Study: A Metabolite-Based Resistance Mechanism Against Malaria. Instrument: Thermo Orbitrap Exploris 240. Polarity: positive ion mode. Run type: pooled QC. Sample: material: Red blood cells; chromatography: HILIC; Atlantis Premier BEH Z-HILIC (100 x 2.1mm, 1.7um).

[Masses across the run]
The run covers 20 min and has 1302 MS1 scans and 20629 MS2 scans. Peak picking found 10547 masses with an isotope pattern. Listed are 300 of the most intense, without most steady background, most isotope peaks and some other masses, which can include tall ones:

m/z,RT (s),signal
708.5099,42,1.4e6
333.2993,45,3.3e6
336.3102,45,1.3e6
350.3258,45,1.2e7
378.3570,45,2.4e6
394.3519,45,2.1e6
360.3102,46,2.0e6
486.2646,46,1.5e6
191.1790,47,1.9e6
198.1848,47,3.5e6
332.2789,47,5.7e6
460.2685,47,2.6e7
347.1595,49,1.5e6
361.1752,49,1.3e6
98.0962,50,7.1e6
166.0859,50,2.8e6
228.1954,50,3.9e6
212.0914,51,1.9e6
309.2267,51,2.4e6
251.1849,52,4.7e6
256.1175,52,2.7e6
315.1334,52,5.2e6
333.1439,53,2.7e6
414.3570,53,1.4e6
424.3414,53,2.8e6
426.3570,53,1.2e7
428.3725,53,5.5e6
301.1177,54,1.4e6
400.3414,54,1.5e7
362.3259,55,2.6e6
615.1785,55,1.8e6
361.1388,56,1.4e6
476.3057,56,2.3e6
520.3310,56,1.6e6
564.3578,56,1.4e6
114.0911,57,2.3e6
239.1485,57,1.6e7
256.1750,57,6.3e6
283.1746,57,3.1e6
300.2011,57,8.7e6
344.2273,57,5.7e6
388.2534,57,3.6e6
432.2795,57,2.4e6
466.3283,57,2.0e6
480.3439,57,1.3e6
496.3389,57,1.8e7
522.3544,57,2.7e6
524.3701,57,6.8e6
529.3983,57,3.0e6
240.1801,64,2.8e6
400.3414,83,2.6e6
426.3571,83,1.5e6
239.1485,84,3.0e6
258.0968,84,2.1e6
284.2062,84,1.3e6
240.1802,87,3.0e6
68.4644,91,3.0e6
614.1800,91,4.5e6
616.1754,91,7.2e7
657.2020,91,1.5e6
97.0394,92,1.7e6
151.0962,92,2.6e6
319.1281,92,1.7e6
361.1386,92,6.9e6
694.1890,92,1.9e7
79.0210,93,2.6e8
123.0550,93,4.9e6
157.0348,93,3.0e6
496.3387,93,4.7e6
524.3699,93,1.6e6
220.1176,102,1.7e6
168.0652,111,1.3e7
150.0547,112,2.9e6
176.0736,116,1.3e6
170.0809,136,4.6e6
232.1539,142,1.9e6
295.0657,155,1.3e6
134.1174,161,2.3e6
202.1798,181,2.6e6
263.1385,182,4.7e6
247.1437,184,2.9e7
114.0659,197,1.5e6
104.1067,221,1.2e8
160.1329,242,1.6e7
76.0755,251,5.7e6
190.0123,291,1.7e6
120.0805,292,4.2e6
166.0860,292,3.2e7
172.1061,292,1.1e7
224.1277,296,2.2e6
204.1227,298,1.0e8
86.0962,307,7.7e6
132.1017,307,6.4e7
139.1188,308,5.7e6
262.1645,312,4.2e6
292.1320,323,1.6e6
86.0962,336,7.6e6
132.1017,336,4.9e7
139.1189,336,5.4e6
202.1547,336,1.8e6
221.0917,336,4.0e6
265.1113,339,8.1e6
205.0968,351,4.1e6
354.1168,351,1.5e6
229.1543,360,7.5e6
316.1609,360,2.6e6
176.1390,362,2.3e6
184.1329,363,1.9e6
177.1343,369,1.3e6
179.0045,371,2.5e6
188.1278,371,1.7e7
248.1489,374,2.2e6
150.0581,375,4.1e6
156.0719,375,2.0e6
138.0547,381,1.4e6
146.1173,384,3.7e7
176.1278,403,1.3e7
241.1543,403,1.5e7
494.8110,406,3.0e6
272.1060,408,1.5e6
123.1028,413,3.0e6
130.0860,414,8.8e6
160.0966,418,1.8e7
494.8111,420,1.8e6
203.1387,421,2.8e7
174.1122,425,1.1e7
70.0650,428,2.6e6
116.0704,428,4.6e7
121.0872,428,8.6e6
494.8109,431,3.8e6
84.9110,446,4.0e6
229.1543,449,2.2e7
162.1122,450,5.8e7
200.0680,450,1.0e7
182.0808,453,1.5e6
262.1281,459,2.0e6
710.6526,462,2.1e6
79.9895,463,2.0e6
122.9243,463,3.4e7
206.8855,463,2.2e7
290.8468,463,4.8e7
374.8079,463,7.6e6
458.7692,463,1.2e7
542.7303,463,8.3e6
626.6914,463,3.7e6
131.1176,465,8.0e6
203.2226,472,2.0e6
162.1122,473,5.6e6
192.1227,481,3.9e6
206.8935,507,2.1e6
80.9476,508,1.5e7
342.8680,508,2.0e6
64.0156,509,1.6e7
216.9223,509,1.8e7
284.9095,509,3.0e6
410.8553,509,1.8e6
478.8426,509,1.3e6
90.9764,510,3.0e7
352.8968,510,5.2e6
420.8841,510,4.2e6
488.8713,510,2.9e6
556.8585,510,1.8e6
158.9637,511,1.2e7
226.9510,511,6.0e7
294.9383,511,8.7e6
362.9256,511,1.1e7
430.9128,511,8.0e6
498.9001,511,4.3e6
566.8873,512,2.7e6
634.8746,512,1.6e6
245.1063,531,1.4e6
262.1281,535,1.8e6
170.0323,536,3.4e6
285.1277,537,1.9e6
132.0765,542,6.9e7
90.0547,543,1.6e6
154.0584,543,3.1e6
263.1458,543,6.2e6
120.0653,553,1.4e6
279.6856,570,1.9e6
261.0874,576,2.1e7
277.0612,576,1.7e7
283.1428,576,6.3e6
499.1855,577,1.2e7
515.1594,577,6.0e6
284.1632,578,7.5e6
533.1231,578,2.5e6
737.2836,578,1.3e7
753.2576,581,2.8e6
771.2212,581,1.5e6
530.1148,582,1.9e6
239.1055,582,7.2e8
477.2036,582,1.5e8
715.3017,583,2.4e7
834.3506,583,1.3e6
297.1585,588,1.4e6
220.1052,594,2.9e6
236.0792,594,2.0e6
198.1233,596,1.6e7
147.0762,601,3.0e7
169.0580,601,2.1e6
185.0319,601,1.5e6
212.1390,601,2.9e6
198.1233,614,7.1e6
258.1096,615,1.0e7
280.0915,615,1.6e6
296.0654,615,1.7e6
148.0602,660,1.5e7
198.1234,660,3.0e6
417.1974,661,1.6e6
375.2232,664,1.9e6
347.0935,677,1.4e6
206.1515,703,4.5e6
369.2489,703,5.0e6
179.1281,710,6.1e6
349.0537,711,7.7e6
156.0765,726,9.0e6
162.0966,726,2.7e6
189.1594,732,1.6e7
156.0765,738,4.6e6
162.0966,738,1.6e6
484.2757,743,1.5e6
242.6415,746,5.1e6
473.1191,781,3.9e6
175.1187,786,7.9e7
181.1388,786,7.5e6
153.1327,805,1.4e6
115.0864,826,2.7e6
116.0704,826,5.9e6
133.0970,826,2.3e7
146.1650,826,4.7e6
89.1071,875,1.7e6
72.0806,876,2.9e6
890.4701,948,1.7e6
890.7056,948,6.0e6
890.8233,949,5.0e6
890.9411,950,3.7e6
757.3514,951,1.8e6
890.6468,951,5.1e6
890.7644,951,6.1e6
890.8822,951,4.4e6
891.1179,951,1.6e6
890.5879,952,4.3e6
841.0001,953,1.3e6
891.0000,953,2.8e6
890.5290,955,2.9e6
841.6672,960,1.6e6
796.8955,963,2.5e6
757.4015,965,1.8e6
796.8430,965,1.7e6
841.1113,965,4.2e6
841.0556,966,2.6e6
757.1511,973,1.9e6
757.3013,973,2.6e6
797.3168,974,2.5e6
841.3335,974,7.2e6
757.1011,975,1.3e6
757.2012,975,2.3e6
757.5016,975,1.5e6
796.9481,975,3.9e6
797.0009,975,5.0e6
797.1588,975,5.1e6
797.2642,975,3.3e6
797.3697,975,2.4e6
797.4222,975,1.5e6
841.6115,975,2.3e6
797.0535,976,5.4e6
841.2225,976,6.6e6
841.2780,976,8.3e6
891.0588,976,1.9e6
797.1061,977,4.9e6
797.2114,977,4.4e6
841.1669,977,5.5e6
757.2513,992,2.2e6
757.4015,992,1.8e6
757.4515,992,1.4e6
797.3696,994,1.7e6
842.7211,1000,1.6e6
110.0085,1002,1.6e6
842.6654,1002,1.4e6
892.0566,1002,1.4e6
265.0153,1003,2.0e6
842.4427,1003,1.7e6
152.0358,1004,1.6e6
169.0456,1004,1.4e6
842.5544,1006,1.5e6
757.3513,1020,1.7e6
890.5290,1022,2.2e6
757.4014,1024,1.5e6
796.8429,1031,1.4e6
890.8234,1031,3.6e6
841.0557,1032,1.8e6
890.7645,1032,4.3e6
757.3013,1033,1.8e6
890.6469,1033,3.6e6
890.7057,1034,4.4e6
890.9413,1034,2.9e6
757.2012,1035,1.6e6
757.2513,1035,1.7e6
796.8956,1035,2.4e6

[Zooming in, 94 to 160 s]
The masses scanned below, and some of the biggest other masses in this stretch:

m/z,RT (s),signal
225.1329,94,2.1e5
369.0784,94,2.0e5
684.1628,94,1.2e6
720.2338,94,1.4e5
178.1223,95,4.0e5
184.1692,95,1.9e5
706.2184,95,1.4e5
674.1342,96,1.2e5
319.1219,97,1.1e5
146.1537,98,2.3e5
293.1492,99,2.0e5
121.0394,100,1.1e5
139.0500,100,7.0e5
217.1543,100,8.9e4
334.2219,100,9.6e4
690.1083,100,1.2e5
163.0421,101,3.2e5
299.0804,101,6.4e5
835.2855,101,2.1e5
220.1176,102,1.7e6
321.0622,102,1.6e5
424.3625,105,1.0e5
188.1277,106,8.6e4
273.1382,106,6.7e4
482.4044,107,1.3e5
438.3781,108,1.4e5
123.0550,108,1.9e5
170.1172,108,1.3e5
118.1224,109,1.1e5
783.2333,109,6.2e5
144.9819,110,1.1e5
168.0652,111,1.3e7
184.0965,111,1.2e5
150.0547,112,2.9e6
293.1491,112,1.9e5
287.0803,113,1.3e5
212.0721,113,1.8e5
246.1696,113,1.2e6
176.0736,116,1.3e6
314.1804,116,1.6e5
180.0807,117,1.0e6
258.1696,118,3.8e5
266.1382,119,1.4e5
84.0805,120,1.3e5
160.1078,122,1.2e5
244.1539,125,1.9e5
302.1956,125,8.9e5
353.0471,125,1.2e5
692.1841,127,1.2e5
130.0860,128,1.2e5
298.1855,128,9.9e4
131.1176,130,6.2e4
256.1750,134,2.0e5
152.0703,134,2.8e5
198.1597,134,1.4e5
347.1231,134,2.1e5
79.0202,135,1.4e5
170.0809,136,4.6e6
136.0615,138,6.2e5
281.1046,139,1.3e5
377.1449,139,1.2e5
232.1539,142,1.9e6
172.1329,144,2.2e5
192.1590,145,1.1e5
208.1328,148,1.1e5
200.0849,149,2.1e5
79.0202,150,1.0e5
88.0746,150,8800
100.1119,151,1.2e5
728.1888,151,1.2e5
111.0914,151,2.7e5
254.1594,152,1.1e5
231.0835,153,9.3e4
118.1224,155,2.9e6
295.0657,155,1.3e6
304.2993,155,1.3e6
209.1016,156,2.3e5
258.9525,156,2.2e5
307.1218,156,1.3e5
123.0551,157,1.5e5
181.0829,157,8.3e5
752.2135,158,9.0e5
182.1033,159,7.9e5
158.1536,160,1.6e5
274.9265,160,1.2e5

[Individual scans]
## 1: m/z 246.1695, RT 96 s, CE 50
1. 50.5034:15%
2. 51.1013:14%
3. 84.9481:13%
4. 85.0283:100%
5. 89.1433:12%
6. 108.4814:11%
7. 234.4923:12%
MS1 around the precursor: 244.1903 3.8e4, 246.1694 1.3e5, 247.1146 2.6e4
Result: The ion is C12H24NO4+. This scan alone may not settle the call.
Peak formulas, by exact mass:
  85.0283 C4H5O2+ (loss of C8H19NO2)

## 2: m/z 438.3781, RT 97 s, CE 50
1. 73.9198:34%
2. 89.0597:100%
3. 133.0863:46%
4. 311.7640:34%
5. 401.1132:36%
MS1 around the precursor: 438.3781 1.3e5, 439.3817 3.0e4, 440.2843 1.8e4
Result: Ion formula probably C23H52NO6+.
Chance of each structure for C23H48O6 [M+NH4]+:
  2-[2-[2-[2-(2-tridecoxyethoxy)ethoxy]ethoxy]ethoxy]ethanol, CCCCCCCCCCCCCOCCOCCOCCOCCOCCO: 14%
  something else: 86%

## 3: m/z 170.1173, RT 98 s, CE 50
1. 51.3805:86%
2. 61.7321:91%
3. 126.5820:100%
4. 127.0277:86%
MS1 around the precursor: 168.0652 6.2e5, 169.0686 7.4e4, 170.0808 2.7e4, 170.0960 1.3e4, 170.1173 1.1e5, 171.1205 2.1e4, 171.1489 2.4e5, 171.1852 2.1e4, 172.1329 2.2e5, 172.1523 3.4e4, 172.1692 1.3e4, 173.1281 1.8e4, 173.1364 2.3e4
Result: The ion is C9H16NO2+. This scan alone may not settle the call. Much of the strong signal is not assigned to this ion.

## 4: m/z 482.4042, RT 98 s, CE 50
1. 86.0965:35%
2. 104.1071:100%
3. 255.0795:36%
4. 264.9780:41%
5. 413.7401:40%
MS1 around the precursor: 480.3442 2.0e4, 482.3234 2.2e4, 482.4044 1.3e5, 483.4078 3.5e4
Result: Ion formula probably C25H56NO7+. This scan alone may not settle the call.

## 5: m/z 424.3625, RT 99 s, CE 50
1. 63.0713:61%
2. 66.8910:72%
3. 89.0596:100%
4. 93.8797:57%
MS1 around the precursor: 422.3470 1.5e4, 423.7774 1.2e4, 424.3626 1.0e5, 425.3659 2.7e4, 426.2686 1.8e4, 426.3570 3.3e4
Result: Ion formula probably C22H50NO6+. This scan alone may not settle the call. Much of the strong signal is not assigned to this ion.

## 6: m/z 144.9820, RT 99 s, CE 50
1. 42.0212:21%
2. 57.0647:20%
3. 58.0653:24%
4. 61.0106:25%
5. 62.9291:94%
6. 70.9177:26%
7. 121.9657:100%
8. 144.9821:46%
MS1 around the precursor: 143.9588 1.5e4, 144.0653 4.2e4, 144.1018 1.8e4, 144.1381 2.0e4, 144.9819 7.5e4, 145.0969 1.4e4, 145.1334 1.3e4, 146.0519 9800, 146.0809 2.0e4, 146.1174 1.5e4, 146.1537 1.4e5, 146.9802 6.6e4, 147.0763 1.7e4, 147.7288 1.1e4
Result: Likely inorganic or metal-containing ion. This scan alone may not settle the call.

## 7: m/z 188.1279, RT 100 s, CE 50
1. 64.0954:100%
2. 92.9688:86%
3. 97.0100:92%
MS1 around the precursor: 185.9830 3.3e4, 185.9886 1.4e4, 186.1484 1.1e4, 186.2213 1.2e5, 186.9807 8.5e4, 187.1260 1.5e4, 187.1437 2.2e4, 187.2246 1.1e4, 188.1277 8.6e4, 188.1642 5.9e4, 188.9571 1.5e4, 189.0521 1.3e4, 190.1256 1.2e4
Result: The ion is C9H18NO3+. This scan alone may not settle the call. Much of the strong signal is not assigned to this ion.

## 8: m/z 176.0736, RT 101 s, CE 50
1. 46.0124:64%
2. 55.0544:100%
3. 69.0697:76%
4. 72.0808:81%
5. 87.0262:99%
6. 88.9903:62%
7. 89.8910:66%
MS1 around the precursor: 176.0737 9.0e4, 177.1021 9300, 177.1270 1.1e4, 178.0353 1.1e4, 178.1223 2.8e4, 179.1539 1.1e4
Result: Ion C7H14NO2S+, likely [M+H]+ of C7H13NO2S; structure open.
Peak formulas, by exact mass:
  87.0262 C4H7S+ (loss of C3H7NO2)
  72.0808 C4H10N+ (loss of C3H4O2S)
  69.0697 C5H9+ (loss of C2H5NO2S)
  55.0544 C4H7+ (loss of C3H7NO2S)
Chance of each structure for C7H13NO2S [M+H]+:
  2-propyl-1,3-thiazolidine-4-carboxylic acid, CCCC1NC(C(=O)O)CS1: 12%
  something else: 88%

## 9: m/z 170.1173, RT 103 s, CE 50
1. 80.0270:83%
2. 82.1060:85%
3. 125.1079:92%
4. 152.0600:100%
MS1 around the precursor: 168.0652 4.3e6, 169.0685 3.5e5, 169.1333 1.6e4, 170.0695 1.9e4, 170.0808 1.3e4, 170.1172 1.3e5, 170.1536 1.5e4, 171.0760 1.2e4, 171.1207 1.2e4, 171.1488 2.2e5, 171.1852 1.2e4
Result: The ion is C9H16NO2+. Much of the strong signal is not assigned to this ion.

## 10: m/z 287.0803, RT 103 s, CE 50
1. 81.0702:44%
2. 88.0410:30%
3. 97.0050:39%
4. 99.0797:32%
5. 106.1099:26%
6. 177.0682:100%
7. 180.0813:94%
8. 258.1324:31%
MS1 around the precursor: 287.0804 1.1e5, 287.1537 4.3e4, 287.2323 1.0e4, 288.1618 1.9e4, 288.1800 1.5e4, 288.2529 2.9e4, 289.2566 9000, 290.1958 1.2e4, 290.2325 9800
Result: Ion formula probably C9H21O6P2+.
Peak formulas, by exact mass:
  177.0682 C7H14O3P+ (loss of C2H7O3P)
  99.0797 C6H11O+ (loss of C3H10O5P2)
  97.0050 CH6O3P+ (loss of C8H15O3P)
  81.0702 C6H9+
Chance of each structure for C9H20O6P2 [M+H]+:
  CCC1(COP(C)(=O)OC)COP(C)(=O)OC1: 37%
  something else: 63%

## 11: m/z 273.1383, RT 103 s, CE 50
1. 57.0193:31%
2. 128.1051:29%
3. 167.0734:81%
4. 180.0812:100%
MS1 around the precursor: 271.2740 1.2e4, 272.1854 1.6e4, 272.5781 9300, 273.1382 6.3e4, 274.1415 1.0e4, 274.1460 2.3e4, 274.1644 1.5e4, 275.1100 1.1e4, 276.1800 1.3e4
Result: The ion is C19H17N2+. This scan alone may not settle the call.
Peak formulas, by exact mass:
  180.0812 C13H10N+ (loss of C6H7N)
  167.0734 C12H9N+•
Chance of each structure for C19H16N2 [M+H]+:
  9-(2-pyridin-2-ylethyl)carbazole, c1ccc(CCn2c3ccccc3c3ccccc32)nc1: 7%
  9-(2-pyridin-4-ylethyl)carbazole, c1ccc2c(c1)c1ccccc1n2CCc1ccncc1: 5%
  something else: 88%

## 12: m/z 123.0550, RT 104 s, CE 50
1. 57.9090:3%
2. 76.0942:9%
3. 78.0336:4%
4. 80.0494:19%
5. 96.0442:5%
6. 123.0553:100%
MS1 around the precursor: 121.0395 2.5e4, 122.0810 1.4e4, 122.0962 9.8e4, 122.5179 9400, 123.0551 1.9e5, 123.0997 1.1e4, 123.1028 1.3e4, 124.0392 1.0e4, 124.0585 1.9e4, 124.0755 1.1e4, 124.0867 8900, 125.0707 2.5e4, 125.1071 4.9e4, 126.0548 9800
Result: [M+H]+ of C6H6N2O; a weak lead is Nicotinamide, NC(=O)c1cccnc1 or something close to it.
Peak formulas, by exact mass:
  123.0553 precursor
  96.0442 C5H6NO+ (loss of HCN)
  80.0494 C5H6N+ (loss of HNCO)
  78.0336 C5H4N+ (loss of CH3NO)
Chance of each structure for C6H6N2O [M+H]+:
  Nicotinamide, NC(=O)c1cccnc1: 48%
  Isonicotinamide, NC(=O)c1ccncc1: 14%
  4H-pyrrolo[1,2-e][1,2,5]oxadiazine, C1=NOc2cccn2C1: 3%
  something else: 35%

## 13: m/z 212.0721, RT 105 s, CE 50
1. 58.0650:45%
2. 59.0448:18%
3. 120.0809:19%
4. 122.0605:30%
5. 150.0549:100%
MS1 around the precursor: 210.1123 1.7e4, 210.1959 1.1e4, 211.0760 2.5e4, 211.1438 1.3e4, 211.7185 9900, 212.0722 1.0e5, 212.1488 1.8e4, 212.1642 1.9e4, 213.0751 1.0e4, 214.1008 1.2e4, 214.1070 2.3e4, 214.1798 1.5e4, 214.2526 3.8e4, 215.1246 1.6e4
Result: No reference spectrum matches. No formula scored well. Fragments with one fitting formula: 58.0650 C3H8N+.

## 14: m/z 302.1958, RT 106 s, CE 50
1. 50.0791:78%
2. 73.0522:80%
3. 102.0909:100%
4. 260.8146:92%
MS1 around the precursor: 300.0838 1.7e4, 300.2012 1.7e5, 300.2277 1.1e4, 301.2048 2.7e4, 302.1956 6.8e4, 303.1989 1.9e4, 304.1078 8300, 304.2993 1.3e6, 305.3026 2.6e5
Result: Ion formula probably C15H28NO5+. This scan alone may not settle the call.
Peak formulas, by exact mass:
  102.0909 C5H12NO+

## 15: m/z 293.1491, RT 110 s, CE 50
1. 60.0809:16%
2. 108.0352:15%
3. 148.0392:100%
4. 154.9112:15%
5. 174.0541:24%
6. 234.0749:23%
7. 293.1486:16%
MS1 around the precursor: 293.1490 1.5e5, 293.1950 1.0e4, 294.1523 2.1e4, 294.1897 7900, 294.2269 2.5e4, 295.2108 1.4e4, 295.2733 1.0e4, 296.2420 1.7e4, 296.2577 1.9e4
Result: The ion is C15H21N2O4+.
Peak formulas, by exact mass:
  293.1486 precursor
  234.0749 C12H12NO4+ (loss of C3H9N)
  174.0541 C10H8NO2+ (loss of C5H13NO2)
  148.0392 C8H6NO2+ (loss of C7H15NO2)
  60.0809 C3H10N+

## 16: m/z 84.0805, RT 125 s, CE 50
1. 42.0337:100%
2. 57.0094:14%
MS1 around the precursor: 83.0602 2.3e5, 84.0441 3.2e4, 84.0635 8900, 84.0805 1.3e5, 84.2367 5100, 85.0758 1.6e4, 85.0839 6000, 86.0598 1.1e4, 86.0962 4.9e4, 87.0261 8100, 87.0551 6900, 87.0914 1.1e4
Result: The ion is C5H10N+.
Peak formulas, by exact mass:
  42.0337 C2H4N+ (loss of C3H6)
Chance of each structure for C5H9N [M+H]+:
  Pentanenitrile, CCCCC#N: 19%
  Isovaleronitrile, CC(C)CC#N: 9%
  something else: 72%

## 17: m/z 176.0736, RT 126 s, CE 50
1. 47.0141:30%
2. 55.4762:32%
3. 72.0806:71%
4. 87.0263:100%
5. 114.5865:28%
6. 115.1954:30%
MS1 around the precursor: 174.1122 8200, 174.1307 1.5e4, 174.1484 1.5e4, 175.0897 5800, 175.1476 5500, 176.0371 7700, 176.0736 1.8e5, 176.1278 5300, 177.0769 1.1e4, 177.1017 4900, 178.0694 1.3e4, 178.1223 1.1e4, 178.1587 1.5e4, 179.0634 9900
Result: Ion formula probably C7H14NO2S+.
Peak formulas, by exact mass:
  87.0263 C4H7S+ (loss of C3H7NO2)
  72.0806 C4H10N+ (loss of C3H4O2S)
Chance of each structure for C7H13NO2S [M+H]+:
  2-propyl-1,3-thiazolidine-4-carboxylic acid, CCCC1NC(C(=O)O)CS1: 7%
  S-[(2-methyl-1,2-oxazolidin-5-yl)methyl] ethanethioate, CC(=O)SCC1CCN(C)O1: 3%
  something else: 90%

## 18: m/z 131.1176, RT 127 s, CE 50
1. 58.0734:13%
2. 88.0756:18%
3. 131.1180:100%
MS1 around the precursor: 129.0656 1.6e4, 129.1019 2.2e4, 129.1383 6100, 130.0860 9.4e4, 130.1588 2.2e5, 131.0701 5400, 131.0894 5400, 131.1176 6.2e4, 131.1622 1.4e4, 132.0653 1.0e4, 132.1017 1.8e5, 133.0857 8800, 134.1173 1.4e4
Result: The ion is C6H15N2O+.
Peak formulas, by exact mass:
  131.1180 precursor
  88.0756 C4H10NO+ (loss of C2H5N)

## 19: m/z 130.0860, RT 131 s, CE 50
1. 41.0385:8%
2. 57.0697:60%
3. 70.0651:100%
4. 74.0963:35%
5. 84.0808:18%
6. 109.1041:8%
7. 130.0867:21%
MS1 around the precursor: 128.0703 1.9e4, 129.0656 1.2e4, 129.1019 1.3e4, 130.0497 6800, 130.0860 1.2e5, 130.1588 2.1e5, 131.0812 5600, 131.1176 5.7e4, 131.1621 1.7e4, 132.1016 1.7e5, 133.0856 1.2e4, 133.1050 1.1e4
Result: Ion C6H12NO2+, likely [M+H]+ of C6H11NO2; structure open.
Peak formulas, by exact mass:
  130.0867 precursor
  84.0808 C5H10N+ (loss of CH2O2)
  74.0963 C4H12N+ (loss of C2O2)
  70.0651 C4H8N+ (loss of C2H4O2)
  57.0697 C4H9+ (loss of C2H3NO2)
  41.0385 C3H5+ (loss of C3H7NO2)
Chance of each structure for C6H11NO2 [M+H]+:
  O=C(O)CC1CCCN1: 5%
  Methyl D-prolinate, COC(=O)C1CCCN1: 5%
  something else: 90%

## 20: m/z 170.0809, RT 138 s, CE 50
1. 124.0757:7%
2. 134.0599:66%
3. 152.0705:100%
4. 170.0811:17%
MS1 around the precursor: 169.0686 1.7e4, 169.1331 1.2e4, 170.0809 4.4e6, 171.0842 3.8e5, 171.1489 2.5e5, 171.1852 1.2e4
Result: Neutral formula C8H11NO3 ([M+H]+); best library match pyridoxine, SMILES Cc1ncc(CO)c(CO)c1O. Compound class: Pyridines and derivatives.
Peak formulas, by exact mass:
  170.0811 precursor
  152.0705 C8H10NO2+ (loss of H2O)
  134.0599 C8H8NO+ (loss of 2 H2O)
  124.0757 C7H10NO+ (loss of CH2O2)

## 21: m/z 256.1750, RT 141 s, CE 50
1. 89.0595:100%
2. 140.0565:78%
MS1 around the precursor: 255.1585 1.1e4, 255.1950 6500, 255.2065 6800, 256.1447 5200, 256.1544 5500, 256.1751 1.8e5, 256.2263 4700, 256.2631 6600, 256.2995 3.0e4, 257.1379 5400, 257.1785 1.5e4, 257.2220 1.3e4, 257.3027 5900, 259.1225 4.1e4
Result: The ion is C10H26NO6+. This ion alone may not settle the call.
Peak formulas, by exact mass:
  89.0595 C4H9O2+

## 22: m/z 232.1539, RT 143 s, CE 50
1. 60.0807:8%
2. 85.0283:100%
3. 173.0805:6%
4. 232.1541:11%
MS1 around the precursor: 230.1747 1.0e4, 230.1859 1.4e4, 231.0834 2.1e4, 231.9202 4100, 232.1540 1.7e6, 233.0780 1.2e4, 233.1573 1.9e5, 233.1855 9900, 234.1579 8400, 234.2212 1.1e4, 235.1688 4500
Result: CAR 4:0, C11H21NO4, [M+H]+; acylcarnitine by its class-specific fragments. Branching and the place of the chain on the backbone are not determined.
Peak formulas, by exact mass:
  232.1541 precursor
  173.0805 C8H13O4+ (loss of C3H9N)
  85.0283 C4H5O2+ (loss of C7H17NO2)
  60.0807 C3H10N+ (loss of C8H12O4)

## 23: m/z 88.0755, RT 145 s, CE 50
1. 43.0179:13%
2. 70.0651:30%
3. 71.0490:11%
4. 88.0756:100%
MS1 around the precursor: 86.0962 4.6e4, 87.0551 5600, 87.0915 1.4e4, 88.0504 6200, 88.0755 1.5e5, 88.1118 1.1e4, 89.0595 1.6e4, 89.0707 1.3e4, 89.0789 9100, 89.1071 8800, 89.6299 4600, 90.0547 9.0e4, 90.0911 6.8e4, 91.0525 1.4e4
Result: Ion C4H10NO+, likely [M+H]+ of C4H9NO; structure open.
Peak formulas, by exact mass:
  88.0756 precursor
  71.0490 C4H7O+ (loss of NH3)
  70.0651 C4H8N+ (loss of H2O)
  43.0179 C2H3O+ (loss of C2H7N)
Chance of each structure for C4H9NO [M+H]+:
  3-aminobutan-2-one, CC(=O)C(C)N: 23%
  4-iminobutan-2-ol, CC(O)CC=N: 3%
  something else: 74%

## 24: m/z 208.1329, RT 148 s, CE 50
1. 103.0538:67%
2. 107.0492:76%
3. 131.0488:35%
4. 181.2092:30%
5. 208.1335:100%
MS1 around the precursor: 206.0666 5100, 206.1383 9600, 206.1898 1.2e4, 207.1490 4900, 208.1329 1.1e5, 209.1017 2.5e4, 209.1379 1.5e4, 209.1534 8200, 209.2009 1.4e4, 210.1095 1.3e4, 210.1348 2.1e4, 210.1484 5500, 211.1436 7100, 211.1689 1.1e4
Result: The ion is C12H18NO2+.
Peak formulas, by exact mass:
  208.1335 precursor
  131.0488 C9H7O+
  107.0492 C7H7O+ (loss of C5H11NO)
  103.0538 C8H7+ (loss of C4H11NO2)

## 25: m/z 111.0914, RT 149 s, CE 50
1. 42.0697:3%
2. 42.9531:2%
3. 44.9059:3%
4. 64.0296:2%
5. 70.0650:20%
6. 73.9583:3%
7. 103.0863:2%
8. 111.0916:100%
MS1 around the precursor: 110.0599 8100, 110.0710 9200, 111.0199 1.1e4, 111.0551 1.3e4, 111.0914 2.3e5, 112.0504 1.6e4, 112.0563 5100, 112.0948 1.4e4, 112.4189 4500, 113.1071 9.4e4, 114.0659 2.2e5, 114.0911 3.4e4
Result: The ion is C6H11N2+.
Peak formulas, by exact mass:
  111.0916 precursor
  70.0650 C4H8N+ (loss of C2H3N)

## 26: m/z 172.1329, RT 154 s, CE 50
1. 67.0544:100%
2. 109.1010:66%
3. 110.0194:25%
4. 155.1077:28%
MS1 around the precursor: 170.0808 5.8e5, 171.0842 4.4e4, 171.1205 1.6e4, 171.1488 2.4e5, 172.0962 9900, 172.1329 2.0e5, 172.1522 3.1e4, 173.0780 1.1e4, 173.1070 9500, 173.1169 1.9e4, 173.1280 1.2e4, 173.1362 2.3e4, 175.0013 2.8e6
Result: The ion is C9H18NO2+.
Peak formulas, by exact mass:
  109.1010 C8H13+ (loss of CH5NO2)
  67.0544 C5H7+ (loss of C4H11NO2)

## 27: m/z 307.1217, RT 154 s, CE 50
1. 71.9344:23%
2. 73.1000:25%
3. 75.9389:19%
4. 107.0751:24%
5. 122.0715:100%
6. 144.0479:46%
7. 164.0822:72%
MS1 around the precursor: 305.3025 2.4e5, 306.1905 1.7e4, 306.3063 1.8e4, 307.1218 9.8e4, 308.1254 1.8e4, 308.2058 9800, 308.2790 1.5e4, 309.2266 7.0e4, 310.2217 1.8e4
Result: Ion C14H19N4O2S+, likely [M]+ of C14H19N4O2S; structure open. Likely class: Diazines.
Peak formulas, by exact mass:
  164.0822 C8H10N3O+ (loss of C6H9NOS)
  144.0479 C6H10NOS+ (loss of C8H9N3O)
  122.0715 C6H8N3+ (loss of C8H11NO2S)
Chance of each structure for C14H19N4O2S [M]+:
  CC(=O)Nc1nc(C)ncc1C[n+]1csc(CCO)c1C (in silico): 20%
  CC(=O)OCCc1sc[n+](Cc2cnc(C)nc2N)c1C: 9%
  CC(=O)Nc1ccc(C[n+]2csc(CCO)c2C)c(N)n1: 3%
  something else: 68%

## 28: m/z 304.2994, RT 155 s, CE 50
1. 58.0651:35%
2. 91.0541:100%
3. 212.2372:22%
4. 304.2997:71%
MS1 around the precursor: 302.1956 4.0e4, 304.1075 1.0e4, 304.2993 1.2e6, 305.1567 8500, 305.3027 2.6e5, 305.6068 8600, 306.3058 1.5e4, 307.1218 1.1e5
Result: The ion is C21H38N+. Likely class: Benzene and substituted derivatives.
Peak formulas, by exact mass:
  304.2997 precursor
  212.2372 C14H30N+ (loss of C7H8)
  91.0541 C7H7+
  58.0651 C3H8N+

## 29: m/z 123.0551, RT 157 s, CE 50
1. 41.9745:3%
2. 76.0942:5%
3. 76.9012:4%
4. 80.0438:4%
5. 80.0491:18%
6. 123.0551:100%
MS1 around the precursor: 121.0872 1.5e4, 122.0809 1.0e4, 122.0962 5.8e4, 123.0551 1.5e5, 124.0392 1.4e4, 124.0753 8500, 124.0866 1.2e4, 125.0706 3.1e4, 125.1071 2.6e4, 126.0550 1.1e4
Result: Ion C6H7N2O+, likely [M+H]+ of C6H6N2O; structure open.
Peak formulas, by exact mass:
  123.0551 precursor
  80.0491 C5H6N+ (loss of HNCO)
Chance of each structure for C6H6N2O [M+H]+:
  Nicotinamide, NC(=O)c1cccnc1: 41%
  Isonicotinamide, NC(=O)c1ccncc1: 11%
  4H-pyrrolo[1,2-e][1,2,5]oxadiazine, C1=NOc2cccn2C1: 7%
  something else: 41%

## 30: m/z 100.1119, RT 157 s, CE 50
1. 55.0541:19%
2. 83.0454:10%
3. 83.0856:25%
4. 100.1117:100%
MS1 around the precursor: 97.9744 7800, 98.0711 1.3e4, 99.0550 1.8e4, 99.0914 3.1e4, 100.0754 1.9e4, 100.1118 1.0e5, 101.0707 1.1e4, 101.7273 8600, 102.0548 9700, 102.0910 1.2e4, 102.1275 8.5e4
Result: The ion is C6H14N+.
Peak formulas, by exact mass:
  100.1117 precursor
  83.0856 C6H11+ (loss of NH3)
  55.0541 C4H7+ (loss of C2H7N)

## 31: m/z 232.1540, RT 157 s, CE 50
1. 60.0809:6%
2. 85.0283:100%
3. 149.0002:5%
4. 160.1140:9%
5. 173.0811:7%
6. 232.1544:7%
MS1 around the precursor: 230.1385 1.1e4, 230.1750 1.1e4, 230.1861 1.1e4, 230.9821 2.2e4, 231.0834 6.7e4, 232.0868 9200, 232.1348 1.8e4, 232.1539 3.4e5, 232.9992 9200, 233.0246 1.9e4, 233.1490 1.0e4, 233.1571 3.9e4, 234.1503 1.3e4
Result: acylcarnitine; CAR 4:0; C11H21NO4; [M+H]+.
Peak formulas, by exact mass:
  232.1544 precursor
  173.0811 C8H13O4+ (loss of C3H9N)
  85.0283 C4H5O2+ (loss of C7H17NO2)
  60.0809 C3H10N+ (loss of C8H12O4)

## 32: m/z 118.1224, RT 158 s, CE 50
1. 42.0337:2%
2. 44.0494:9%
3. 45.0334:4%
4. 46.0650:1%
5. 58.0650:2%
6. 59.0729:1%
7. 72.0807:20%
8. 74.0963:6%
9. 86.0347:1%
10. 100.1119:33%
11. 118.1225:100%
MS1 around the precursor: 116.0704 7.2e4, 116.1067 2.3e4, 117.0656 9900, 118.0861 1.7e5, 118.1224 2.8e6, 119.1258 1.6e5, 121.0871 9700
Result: Putatively N,N-Diethylethanolamine (C6H15NO, [M+H]+): CCN(CC)CCO. Compound class: Organic nitrogen compounds / Organonitrogen compounds.
Peak formulas, by exact mass:
  118.1225 precursor
  100.1119 C6H14N+ (loss of H2O)
  74.0963 C4H12N+ (loss of C2H4O)
  72.0807 C4H10N+ (loss of C2H6O)
  45.0334 C2H5O+ (loss of C4H11N)
  44.0494 C2H6N+ (loss of C4H10O)

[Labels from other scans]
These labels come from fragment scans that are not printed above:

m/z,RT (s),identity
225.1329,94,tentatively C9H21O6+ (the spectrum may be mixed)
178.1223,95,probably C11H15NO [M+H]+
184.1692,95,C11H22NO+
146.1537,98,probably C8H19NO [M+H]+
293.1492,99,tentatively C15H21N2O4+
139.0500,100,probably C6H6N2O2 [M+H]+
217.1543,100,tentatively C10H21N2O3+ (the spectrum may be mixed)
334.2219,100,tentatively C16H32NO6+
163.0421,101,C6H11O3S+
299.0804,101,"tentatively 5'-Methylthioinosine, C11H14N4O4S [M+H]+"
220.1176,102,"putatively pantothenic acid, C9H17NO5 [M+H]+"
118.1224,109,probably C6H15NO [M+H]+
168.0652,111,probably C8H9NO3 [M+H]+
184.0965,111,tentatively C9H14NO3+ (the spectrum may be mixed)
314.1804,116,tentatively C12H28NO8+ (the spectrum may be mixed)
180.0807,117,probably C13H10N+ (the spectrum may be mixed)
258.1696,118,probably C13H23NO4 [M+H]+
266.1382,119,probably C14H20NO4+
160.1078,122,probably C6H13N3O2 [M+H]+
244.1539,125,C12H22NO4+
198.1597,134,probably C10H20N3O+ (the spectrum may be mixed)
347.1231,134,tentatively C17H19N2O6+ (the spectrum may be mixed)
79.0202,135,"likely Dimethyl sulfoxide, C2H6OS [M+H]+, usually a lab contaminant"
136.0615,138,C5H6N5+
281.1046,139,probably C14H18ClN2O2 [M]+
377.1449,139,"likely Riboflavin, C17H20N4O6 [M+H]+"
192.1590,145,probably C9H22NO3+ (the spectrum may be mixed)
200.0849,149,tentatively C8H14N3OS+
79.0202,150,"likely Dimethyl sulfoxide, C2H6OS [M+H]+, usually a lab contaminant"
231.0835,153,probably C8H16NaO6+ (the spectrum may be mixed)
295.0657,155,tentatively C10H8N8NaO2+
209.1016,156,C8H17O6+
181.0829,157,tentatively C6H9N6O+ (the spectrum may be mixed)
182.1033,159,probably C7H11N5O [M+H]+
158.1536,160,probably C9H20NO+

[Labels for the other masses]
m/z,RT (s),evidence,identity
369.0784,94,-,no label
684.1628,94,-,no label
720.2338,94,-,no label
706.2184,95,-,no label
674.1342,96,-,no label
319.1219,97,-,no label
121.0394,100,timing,probably [M+H-H2O]+ of the molecule that gives 139.0500 (C6H6N2O2)
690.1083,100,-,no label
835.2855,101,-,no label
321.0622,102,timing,probably [M+Na]+ of the molecule that gives 299.0804 (tentatively 5'-Methylthioinosine)
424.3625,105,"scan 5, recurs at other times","tentatively C22H50NO6+ (the spectrum may be mixed) (perhaps background, or a peak's tail)"
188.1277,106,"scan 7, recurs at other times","probably C9H18NO3+ (the spectrum may be mixed) (perhaps background, or a peak's tail)"
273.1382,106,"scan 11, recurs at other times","probably C19H17N2+ (perhaps background, or a peak's tail)"
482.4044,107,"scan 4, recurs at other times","tentatively C25H56NO7+ (perhaps background, or a peak's tail)"
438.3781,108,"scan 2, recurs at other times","tentatively C23H52NO6+ (perhaps background, or a peak's tail)"
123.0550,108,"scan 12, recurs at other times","tentatively Nicotinamide or an isomer, C6H6N2O [M+H]+ (perhaps background, or a peak's tail)"
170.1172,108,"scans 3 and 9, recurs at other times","probably C9H16NO2+ (the spectrum may be mixed) (perhaps background, or a peak's tail)"
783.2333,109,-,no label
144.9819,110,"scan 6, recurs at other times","probably an inorganic or metal-containing ion (perhaps background, or a peak's tail)"
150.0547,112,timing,probably [M+H-H2O]+ of the molecule that gives 168.0652 (C8H9NO3)
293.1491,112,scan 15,C15H21N2O4+
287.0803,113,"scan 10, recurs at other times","tentatively C9H21O6P2+ (perhaps background, or a peak's tail)"
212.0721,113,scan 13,no label
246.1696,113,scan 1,probably C12H24NO4+
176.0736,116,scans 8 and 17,probably C7H13NO2S [M+H]+
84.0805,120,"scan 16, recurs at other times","C5H10N+ (perhaps background, or a peak's tail)"
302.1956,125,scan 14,tentatively C15H28NO5+
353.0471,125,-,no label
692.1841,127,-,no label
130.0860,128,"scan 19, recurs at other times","probably C6H11NO2 [M+H]+ (perhaps background, or a peak's tail)"
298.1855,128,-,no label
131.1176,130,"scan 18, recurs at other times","C6H15N2O+ (perhaps background, or a peak's tail)"
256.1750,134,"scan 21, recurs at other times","probably C10H26NO6+ (perhaps background, or a peak's tail)"
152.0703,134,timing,probably [M+H-H2O]+ of the molecule that gives 170.0809 (putatively pyridoxine)
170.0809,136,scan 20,"putatively pyridoxine, C8H11NO3 [M+H]+"
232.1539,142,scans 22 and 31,"CAR 4:0, C11H21NO4 [M+H]+"
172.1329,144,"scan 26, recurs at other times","C9H18NO2+ (perhaps background, or a peak's tail)"
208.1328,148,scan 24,C12H18NO2+
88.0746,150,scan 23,probably C4H9NO [M+H]+
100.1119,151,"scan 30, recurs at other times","C6H14N+ (perhaps background, or a peak's tail)"
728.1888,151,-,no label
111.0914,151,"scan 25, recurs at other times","C6H11N2+ (perhaps background, or a peak's tail)"
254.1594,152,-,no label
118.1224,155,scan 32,"putatively N,N-Diethylethanolamine, C6H15NO [M+H]+, usually a lab contaminant"
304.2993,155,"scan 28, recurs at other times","C21H38N+ (perhaps background, or a peak's tail)"
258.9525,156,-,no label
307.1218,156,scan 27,probably C14H19N4O2S [M]+
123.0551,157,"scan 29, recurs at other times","probably C6H6N2O [M+H]+ (perhaps background, or a peak's tail)"
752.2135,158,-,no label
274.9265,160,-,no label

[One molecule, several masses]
- At 100 s, 2 masses probably come from one molecule, C6H6N2O2: 139.0500 [M+H]+ and 121.0394 [M+H-H2O]+.
- At 101 s, 2 masses probably come from one molecule, tentatively 5'-Methylthioinosine (C11H14N4O4S): 299.0804 [M+H]+ and 321.0622 [M+Na]+.
- At 111 s, 2 masses probably come from one molecule, C8H9NO3: 168.0652 [M+H]+ and 150.0547 [M+H-H2O]+.
- At 136 s, 2 masses probably come from one molecule, putatively pyridoxine (C8H11NO3): 170.0809 [M+H]+ and 152.0703 [M+H-H2O]+.